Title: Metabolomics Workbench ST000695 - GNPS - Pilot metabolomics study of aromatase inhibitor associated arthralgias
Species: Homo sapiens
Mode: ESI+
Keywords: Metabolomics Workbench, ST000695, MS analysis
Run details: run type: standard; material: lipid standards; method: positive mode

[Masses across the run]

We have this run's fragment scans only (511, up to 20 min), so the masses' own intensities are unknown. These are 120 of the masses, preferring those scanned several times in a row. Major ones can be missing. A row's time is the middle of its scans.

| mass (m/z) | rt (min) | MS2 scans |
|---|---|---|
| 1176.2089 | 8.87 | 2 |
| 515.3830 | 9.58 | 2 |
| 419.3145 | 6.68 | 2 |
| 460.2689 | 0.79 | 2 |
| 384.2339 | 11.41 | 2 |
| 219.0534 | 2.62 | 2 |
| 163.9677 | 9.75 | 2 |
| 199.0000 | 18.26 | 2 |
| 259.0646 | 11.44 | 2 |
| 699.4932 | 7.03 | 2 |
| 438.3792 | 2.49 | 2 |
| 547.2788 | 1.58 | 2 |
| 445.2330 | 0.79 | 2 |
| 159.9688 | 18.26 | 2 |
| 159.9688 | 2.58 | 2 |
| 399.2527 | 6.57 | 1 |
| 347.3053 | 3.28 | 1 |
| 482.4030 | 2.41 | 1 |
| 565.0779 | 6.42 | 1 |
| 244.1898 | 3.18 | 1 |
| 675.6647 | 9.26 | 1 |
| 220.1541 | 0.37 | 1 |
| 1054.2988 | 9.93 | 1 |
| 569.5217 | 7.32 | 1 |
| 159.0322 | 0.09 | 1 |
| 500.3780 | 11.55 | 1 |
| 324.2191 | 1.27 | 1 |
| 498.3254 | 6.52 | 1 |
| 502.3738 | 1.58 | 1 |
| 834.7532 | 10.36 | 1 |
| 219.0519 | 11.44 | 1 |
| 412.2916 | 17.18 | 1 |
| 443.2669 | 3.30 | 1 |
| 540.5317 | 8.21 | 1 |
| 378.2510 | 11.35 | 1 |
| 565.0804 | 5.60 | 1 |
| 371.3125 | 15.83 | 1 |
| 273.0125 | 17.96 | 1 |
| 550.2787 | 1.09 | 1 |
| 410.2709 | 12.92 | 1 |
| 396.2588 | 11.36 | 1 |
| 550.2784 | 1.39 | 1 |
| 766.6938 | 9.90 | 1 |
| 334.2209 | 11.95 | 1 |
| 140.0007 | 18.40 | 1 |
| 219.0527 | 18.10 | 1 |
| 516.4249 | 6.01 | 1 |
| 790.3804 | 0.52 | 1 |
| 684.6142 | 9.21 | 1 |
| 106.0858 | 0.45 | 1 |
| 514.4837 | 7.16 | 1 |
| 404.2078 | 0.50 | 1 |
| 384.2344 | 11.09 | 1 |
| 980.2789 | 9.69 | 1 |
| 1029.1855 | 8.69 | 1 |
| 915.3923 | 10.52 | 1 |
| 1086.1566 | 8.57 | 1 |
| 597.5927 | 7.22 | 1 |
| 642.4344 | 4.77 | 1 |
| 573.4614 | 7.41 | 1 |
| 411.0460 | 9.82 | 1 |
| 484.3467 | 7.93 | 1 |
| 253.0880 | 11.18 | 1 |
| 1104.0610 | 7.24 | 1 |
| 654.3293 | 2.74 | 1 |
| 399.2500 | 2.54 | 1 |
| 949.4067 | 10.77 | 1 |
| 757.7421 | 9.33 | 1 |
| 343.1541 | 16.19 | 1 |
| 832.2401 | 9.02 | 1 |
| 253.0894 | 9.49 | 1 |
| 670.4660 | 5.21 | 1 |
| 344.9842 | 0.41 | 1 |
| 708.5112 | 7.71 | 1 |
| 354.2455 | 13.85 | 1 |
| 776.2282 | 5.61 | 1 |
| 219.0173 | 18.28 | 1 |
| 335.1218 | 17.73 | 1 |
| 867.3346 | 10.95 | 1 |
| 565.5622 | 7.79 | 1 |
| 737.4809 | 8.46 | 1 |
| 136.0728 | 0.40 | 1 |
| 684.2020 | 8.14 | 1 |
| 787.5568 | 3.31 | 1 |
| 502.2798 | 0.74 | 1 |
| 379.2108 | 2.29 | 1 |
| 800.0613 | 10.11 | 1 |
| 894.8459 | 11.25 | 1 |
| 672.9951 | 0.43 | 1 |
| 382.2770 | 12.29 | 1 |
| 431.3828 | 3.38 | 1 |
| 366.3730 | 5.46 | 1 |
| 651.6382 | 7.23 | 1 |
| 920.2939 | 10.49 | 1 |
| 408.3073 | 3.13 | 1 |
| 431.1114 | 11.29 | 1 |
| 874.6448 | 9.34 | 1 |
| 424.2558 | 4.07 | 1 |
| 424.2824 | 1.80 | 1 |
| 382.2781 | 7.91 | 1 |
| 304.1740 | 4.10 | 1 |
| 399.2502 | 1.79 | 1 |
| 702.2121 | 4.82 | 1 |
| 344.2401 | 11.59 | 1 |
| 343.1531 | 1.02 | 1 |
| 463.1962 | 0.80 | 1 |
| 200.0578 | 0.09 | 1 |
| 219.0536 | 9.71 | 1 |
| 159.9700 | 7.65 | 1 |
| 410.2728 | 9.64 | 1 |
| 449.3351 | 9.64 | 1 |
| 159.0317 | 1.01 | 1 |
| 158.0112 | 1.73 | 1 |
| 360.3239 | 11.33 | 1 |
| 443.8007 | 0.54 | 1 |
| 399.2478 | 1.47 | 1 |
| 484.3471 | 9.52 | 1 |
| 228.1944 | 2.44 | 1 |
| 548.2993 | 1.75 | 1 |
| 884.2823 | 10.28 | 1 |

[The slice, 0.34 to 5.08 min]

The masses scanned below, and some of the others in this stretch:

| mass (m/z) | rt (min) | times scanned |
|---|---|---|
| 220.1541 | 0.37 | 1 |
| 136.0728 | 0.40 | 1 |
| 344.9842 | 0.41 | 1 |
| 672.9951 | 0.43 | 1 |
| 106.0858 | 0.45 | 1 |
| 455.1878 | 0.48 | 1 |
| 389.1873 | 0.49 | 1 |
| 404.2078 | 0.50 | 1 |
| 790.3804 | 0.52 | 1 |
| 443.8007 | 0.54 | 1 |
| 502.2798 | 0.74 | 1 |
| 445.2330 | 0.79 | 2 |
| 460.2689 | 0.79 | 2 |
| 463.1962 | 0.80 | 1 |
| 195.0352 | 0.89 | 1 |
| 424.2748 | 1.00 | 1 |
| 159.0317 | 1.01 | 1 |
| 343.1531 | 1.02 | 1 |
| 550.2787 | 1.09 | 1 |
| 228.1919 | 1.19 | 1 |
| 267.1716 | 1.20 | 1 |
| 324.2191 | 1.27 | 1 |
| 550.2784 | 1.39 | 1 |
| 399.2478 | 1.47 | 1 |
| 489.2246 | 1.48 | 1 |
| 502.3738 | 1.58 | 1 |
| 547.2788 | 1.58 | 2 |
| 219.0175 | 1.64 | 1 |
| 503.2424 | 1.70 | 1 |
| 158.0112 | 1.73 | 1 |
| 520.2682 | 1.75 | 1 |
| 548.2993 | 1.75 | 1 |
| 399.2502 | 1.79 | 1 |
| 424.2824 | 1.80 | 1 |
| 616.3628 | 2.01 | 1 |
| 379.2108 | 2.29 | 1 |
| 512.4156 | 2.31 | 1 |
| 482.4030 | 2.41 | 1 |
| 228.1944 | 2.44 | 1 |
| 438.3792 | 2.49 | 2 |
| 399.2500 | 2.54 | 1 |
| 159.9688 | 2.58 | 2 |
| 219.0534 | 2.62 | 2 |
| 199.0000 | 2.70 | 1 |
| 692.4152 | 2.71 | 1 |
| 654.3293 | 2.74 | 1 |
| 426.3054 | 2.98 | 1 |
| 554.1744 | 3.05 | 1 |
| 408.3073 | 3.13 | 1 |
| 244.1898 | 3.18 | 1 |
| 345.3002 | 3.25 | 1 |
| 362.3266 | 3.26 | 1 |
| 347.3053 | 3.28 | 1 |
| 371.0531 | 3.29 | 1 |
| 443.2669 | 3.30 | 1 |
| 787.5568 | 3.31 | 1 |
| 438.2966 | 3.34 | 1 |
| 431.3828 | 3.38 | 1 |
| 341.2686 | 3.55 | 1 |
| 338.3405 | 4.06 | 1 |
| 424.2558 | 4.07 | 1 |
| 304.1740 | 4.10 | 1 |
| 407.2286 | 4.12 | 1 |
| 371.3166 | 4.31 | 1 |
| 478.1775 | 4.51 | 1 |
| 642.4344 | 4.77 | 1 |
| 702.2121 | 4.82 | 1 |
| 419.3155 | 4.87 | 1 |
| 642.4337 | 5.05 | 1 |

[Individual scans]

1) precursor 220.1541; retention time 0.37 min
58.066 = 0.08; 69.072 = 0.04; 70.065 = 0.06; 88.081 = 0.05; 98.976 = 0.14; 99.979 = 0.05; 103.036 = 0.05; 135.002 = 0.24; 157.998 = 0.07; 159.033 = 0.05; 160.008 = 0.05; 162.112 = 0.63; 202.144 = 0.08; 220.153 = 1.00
Likely formula C10H21NO4 ([M+H]+, ion C10H22NO4+). Confidence 0.79.
Annotated peaks:
220.153: C10H22NO4+ precursor
202.144: C10H20NO3+ (H2O lost)
162.112: C7H16NO3+ (C3H6O lost)
70.065: C4H8N+

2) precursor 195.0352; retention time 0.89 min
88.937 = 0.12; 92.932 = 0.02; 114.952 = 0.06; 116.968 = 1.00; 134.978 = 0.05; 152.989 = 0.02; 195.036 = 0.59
Likely inorganic or metal-containing ion. Confidence 0.80.

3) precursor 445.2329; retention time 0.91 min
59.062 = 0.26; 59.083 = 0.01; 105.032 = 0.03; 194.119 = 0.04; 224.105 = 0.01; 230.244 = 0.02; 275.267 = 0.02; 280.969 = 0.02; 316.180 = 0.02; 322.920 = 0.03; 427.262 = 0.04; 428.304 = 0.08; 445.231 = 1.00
Best ion formula, uncertain: C20H39NaO7P+. This spectrum alone may not be enough to confirm it.

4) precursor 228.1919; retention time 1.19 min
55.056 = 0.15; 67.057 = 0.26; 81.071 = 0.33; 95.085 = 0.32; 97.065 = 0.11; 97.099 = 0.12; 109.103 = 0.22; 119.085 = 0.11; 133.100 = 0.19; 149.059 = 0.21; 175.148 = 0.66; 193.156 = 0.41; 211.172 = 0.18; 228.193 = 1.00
No formula scored well. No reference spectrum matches.

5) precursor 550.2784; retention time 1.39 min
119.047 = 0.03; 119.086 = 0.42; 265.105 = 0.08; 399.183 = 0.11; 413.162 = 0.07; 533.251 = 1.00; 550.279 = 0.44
Best ion formula, uncertain: C32H40NO7+. Confidence 0.58.
Annotated peaks:
550.279: C32H40NO7+ precursor
533.251: C32H37O7+ (NH3 lost)
413.162: C23H25O7+
399.183: C26H25NO3+•
119.086: C9H11+

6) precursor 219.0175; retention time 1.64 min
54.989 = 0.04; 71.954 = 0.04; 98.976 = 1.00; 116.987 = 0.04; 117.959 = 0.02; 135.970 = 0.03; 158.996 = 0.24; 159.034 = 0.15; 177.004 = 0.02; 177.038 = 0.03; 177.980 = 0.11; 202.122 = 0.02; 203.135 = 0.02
Likely metal adduct ion. Confidence 0.66.

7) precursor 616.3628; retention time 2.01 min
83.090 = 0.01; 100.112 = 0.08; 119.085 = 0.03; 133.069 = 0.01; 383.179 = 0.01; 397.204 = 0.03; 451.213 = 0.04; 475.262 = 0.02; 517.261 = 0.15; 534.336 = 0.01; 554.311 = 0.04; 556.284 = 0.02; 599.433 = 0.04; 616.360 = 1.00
Fragments with one fitting formula: 119.085 C9H11+, 100.112 C6H14N+. No formula scored well. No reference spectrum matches.

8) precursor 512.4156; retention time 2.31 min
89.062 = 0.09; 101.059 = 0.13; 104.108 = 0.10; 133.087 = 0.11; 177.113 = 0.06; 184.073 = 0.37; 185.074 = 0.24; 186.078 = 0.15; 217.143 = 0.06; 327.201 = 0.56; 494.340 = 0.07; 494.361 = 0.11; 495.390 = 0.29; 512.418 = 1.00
Mass differences fit NH3 to 495.390. Fragments with one fitting formula: 133.087 C6H13O3+. Possible markers: 133.087 (polyethylene glycol unit). No formula scored well. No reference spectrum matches.

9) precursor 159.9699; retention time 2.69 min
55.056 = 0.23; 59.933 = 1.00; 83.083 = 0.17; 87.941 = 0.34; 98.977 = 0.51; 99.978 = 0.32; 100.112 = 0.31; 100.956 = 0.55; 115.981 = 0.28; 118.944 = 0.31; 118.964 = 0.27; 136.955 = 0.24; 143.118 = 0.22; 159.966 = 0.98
Mass differences fit CO2 to 115.981. No formula scored well. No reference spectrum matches.

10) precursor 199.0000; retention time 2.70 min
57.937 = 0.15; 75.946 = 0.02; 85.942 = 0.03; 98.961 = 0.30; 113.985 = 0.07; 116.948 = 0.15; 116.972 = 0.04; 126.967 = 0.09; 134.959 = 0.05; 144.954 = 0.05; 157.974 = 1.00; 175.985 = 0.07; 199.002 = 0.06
Likely inorganic or metal-containing ion. Confidence 0.80.

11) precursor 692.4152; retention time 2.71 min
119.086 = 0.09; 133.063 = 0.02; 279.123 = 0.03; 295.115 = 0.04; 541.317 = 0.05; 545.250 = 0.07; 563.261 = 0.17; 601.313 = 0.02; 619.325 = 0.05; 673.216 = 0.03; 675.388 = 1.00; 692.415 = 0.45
Mass differences fit NH3 to 675.388. Fragments with one fitting formula: 119.086 C9H11+. No formula scored well. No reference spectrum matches.

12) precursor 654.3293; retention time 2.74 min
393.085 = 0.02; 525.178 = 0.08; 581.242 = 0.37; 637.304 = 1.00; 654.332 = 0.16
Tentatively CC(C)(C)c1ccc(OP2(=O)OCC3(CO2)COP(=O)(Oc2ccc(C(C)(C)C)cc2C(C)(C)C)OC3)c(C(C)(C)C)c1 (C33H50O8P2, [M+NH4]+). Confidence 0.55.
Annotated peaks:
654.332: C33H54NO8P2+ precursor
637.304: C33H51O8P2+ (NH3 lost)
581.242: C29H43O8P2+ (C4H11N lost)
525.178: C25H35O8P2+
Possible structures for C33H50O8P2 [M+NH4]+ (probability):
CC(C)(C)c1ccc(OP2(=O)OCC3(CO2)COP(=O)(Oc2ccc(C(C)(C)C)cc2C(C)(C)C)OC3)c(C(C)(C)C)c1, p=55%
not listed, p=45%

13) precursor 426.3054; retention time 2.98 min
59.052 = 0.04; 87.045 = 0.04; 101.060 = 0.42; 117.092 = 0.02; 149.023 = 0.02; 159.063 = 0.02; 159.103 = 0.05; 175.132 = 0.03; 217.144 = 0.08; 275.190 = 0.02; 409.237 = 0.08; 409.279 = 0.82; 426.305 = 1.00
Best ion formula, uncertain: C20H44NO8+. Confidence 0.57.
Annotated peaks:
426.305: C20H44NO8+ precursor
409.279: C20H41O8+ (NH3 lost)
217.144: C11H21O4+
175.132: C9H19O3+
101.060: C5H9O2+
87.045: C4H7O2+
Possible structures for C20H40O8 [M+NH4]+ (probability):
CC(=O)OCC(C)OCC(C)OCC(C)OCC(C)OCC(C)OCC(C)O (in silico), p=11%
not listed, p=89%

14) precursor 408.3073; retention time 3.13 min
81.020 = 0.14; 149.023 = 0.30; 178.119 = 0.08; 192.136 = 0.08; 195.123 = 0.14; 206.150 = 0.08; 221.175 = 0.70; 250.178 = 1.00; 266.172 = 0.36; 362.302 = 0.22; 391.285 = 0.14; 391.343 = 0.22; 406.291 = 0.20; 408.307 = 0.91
Best ion formula, uncertain: C24H42NO4+. A better scan would help confirm this.

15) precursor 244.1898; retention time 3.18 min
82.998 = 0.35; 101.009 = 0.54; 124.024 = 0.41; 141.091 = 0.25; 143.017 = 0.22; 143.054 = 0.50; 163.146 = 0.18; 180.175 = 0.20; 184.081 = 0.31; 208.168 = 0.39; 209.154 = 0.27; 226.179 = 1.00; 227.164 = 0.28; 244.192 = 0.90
The ion is C13H26NO3+. A better scan would help confirm this.

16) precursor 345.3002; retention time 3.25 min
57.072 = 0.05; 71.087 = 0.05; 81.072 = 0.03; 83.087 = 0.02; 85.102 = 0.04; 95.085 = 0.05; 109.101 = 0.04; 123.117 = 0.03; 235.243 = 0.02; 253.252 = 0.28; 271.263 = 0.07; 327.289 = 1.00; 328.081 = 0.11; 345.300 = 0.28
Tentatively the lipid MG 17:0 (C20H40O4, [M+H]+). Confidence 0.62.
Annotated peaks:
345.300: C20H41O4+ precursor
327.289: C20H39O3+ (H2O lost)
271.263: C17H35O2+ (C3H6O2 lost)
253.252: C17H33O+ (C3H8O3 lost)
95.085: C7H11+

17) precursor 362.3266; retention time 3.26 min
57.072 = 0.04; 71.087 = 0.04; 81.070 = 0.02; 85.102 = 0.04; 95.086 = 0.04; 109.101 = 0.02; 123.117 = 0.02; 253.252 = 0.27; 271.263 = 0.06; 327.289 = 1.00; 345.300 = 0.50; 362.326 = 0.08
Appears at about the same time as scan 16, and together they fit one molecule, C20H40O4, as [M+H]+ there and [M+NH4]+ here. Likely the lipid MG 17:0 (C20H40O4, [M+NH4]+). Confidence 0.83.
Annotated peaks:
362.326: C20H44NO4+ precursor
345.300: C20H41O4+ (NH3 lost)
327.289: C20H39O3+ (H2O + NH3 lost)
271.263: C17H35O2+ (C3H9NO2 lost)
253.252: C17H33O+
95.086: C7H11+

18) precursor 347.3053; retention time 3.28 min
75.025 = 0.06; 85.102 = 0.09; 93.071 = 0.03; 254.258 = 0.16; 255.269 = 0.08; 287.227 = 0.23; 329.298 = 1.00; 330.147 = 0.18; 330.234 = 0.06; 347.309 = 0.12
Best ion formula, uncertain: C20H41O4+. The selected precursor is its M+2 isotope peak.

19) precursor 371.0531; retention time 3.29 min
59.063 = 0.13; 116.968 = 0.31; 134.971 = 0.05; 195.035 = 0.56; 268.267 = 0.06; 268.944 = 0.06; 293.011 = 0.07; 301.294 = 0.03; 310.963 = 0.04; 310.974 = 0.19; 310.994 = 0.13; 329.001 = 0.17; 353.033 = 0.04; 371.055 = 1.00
Likely metal adduct ion. A better scan would help confirm this. Confidence 0.73.

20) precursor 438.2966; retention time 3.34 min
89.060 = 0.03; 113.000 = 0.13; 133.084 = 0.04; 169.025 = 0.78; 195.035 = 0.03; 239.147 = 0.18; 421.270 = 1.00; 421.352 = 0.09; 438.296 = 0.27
Mass differences fit NH3 to 421.270. Formula candidates: C21H45NO6P+ 0.81; C26H41NNaO3+ 0.10. Under C21H45NO6P+: fragment formulas: 421.270 C21H42O6P+, 169.025 C4H10O5P+, 113.000 CH6O4P+. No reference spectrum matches.

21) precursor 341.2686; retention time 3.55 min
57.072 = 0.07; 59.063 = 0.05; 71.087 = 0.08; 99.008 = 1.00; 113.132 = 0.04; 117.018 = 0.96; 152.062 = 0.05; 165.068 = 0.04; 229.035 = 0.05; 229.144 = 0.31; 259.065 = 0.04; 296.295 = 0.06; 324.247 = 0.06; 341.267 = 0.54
Likely Bis(2-ethylhexyl), CCCCC(CC)COC(=O)C=CC(=O)OCC(CC)CCCC (C20H36O4, [M+H]+). Confidence 0.79.
Annotated peaks:
341.267: C20H37O4+ precursor
229.144: C12H21O4+ from *OC(=O)C=CC(=O)OCC(CC)CCCC
117.018: C4H5O4+
113.132: C8H17+ from *CC(CC)CCCC
99.008: C4H3O3+
Possible structures for C20H36O4 [M+H]+ (probability):
Bis(2-ethylhexyl), CCCCC(CC)COC(=O)C=CC(=O)OCC(CC)CCCC, p=79%
not listed, p=21%

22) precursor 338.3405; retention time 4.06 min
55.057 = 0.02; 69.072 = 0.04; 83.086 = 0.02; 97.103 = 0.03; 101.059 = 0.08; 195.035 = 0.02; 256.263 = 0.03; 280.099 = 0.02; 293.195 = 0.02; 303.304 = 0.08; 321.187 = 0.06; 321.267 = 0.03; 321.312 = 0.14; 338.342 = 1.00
The ion is C22H44NO+.

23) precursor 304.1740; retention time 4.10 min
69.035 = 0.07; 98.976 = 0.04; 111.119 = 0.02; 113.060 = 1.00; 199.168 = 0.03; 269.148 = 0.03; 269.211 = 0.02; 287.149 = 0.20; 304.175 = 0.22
[M+NH4]+ of C14H22O6; a weak lead is C=C(C)C(=O)OCCOCCOCCOC(=O)C(=C)C or something close to it. Confidence 0.52. Likely class: Carboxylic acids and derivatives.
Annotated peaks:
304.175: C14H26NO6+ precursor
287.149: C14H23O6+ (NH3 lost)
113.060: C6H9O2+
69.035: C4H5O+
Possible structures for C14H22O6 [M+NH4]+ (probability):
C=C(C)C(=O)OCCOCCOCCOC(=O)C(=C)C, p=47%
not listed, p=53%

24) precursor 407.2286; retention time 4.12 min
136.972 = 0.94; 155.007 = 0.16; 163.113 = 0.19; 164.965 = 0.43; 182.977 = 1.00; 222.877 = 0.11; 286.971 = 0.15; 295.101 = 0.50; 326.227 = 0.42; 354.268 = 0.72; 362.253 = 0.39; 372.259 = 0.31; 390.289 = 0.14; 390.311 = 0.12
Likely formula C20H38O4S2 ([M+H]+, ion C20H39O4S2+).

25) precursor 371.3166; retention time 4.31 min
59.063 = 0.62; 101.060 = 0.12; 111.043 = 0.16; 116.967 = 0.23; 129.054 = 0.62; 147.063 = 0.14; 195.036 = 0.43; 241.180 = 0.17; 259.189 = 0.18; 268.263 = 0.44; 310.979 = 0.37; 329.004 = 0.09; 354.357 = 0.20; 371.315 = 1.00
Best ion formula, uncertain: C22H43O4+.

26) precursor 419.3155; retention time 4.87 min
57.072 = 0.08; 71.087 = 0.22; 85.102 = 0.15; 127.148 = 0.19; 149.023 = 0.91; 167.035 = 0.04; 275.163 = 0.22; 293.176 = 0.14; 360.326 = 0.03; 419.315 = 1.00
[M+H]+ of C26H42O4; a weak lead is Diisononyl phthalate, CC(C)CCCCCCOC(=O)c1ccccc1C(=O)OCCCCCCC(C)C or something close to it. Confidence 0.54.
Annotated peaks:
419.315: C26H43O4+ precursor
293.176: C17H25O4+
275.163: C17H23O3+
149.023: C8H5O3+
127.148: C9H19+

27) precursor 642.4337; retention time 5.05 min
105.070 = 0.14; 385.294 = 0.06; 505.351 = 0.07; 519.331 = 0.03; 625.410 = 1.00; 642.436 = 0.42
Best ion formula, uncertain: C38H60NO7+. Confidence 0.51.
Annotated peaks:
642.436: C38H60NO7+ precursor
625.410: C38H57O7+ (NH3 lost)
505.351: C30H49O6+
385.294: C22H41O5+
105.070: C8H9+
Possible structures for C38H56O7 [M+NH4]+ (probability):
CCCCCCCCCCCCCCCC(=O)OCC(O)C1OC(c2ccc(C)cc2)OC2COC(c3ccc(C)cc3)OC21 (in silico), p=10%
not listed, p=90%

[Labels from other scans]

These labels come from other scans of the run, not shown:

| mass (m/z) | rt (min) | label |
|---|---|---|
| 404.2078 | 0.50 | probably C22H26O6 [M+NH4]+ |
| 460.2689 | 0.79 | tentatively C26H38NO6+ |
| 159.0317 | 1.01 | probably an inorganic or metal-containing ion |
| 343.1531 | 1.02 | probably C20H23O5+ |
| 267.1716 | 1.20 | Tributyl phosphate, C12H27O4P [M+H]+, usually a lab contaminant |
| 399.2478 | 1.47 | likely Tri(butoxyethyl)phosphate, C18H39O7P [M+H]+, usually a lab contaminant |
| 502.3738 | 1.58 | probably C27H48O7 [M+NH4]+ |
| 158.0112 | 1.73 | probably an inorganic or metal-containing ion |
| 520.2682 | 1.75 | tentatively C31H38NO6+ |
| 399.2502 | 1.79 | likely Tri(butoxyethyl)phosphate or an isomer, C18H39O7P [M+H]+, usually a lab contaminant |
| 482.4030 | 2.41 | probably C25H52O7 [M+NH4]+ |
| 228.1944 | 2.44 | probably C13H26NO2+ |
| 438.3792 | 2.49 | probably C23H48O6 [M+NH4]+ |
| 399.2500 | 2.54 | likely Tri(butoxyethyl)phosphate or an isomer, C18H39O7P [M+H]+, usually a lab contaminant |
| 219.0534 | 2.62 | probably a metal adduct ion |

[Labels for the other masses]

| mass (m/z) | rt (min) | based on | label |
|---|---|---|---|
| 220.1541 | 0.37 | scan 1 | probably C10H21NO4 [M+H]+ |
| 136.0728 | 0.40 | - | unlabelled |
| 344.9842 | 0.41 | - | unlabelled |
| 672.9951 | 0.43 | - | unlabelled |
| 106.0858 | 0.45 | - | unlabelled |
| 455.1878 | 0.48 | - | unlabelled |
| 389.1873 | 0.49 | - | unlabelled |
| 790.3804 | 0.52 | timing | probably [2M+NH4]+ of the molecule that gives 404.2078 (C22H26O6) |
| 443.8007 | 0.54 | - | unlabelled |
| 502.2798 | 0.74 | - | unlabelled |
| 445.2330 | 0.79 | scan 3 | tentatively C20H39NaO7P+ |
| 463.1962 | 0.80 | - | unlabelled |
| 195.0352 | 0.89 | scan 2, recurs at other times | probably an inorganic or metal-containing ion (perhaps background, or a peak's tail) |
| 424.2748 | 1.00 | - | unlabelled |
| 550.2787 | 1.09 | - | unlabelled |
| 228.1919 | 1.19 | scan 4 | unlabelled |
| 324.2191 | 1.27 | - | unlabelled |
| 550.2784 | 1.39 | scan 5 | tentatively C32H40NO7+ |
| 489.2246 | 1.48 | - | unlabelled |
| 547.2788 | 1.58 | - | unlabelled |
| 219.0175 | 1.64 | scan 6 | probably a metal adduct ion |
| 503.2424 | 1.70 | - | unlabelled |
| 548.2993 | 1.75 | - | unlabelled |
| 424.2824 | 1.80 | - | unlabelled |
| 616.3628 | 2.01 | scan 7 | unlabelled |
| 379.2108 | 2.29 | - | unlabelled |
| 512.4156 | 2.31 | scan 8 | unlabelled |
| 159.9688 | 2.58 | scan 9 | unlabelled |
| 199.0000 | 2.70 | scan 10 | probably an inorganic or metal-containing ion |
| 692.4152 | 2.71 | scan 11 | unlabelled |
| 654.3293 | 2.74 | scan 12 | tentatively CC(C)(C)c1ccc(OP2(=O)OCC3(CO2)COP(=O)(Oc2ccc(C(C)(C)C)cc2C(C)(C)C)OC3)c(C(C)(C)C)c1, C33H50O8P2 [M+NH4]+, usually a lab contaminant |
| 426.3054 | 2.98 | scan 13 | tentatively C20H44NO8+ |
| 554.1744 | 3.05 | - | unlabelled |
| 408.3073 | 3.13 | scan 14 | tentatively C24H42NO4+ |
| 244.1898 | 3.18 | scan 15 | probably C13H26NO3+ |
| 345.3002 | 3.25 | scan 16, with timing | probably [M+H]+ of the molecule that gives 362.3266 (likely MG 17:0) |
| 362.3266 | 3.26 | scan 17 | likely MG 17:0, C20H40O4 [M+NH4]+ |
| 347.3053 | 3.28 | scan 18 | perhaps an isotope peak of C20H41O4+ |
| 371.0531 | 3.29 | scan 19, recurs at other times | probably a metal adduct ion (perhaps background, or a peak's tail) |
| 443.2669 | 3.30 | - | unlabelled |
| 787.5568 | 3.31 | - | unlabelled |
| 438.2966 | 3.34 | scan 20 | unlabelled |
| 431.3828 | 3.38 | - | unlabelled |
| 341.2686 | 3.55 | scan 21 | likely Bis(2-ethylhexyl), C20H36O4 [M+H]+, usually a lab contaminant |
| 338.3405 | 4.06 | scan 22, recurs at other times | probably C22H44NO+ (perhaps background, or a peak's tail) |
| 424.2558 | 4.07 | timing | probably [M+NH4]+ of the molecule that gives 407.2286 (C20H38O4S2) |
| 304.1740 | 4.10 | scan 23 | tentatively C=C(C)C(=O)OCCOCCOCCOC(=O)C(=C)C or an isomer, C14H22O6 [M+NH4]+, usually a lab contaminant |
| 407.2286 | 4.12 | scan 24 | probably C20H38O4S2 [M+H]+ |
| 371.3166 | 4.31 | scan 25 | tentatively C22H43O4+ |
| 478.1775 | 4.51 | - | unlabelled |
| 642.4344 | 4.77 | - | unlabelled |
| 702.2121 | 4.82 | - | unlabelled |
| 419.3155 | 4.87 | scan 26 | tentatively Diisononyl phthalate or an isomer, C26H42O4 [M+H]+, usually a lab contaminant |
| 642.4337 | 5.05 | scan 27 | tentatively C38H60NO7+ |

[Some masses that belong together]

- At 0.50 min, 2 masses probably come from one molecule, C22H26O6: 404.2078 [M+NH4]+ and 790.3804 [2M+NH4]+.
- At 3.26 min, 2 masses probably come from one molecule, likely MG 17:0 (C20H40O4): 362.3266 [M+NH4]+ and 345.3002 [M+H]+.
- At 4.12 min, 2 masses probably come from one molecule, C20H38O4S2: 407.2286 [M+H]+ and 424.2558 [M+NH4]+.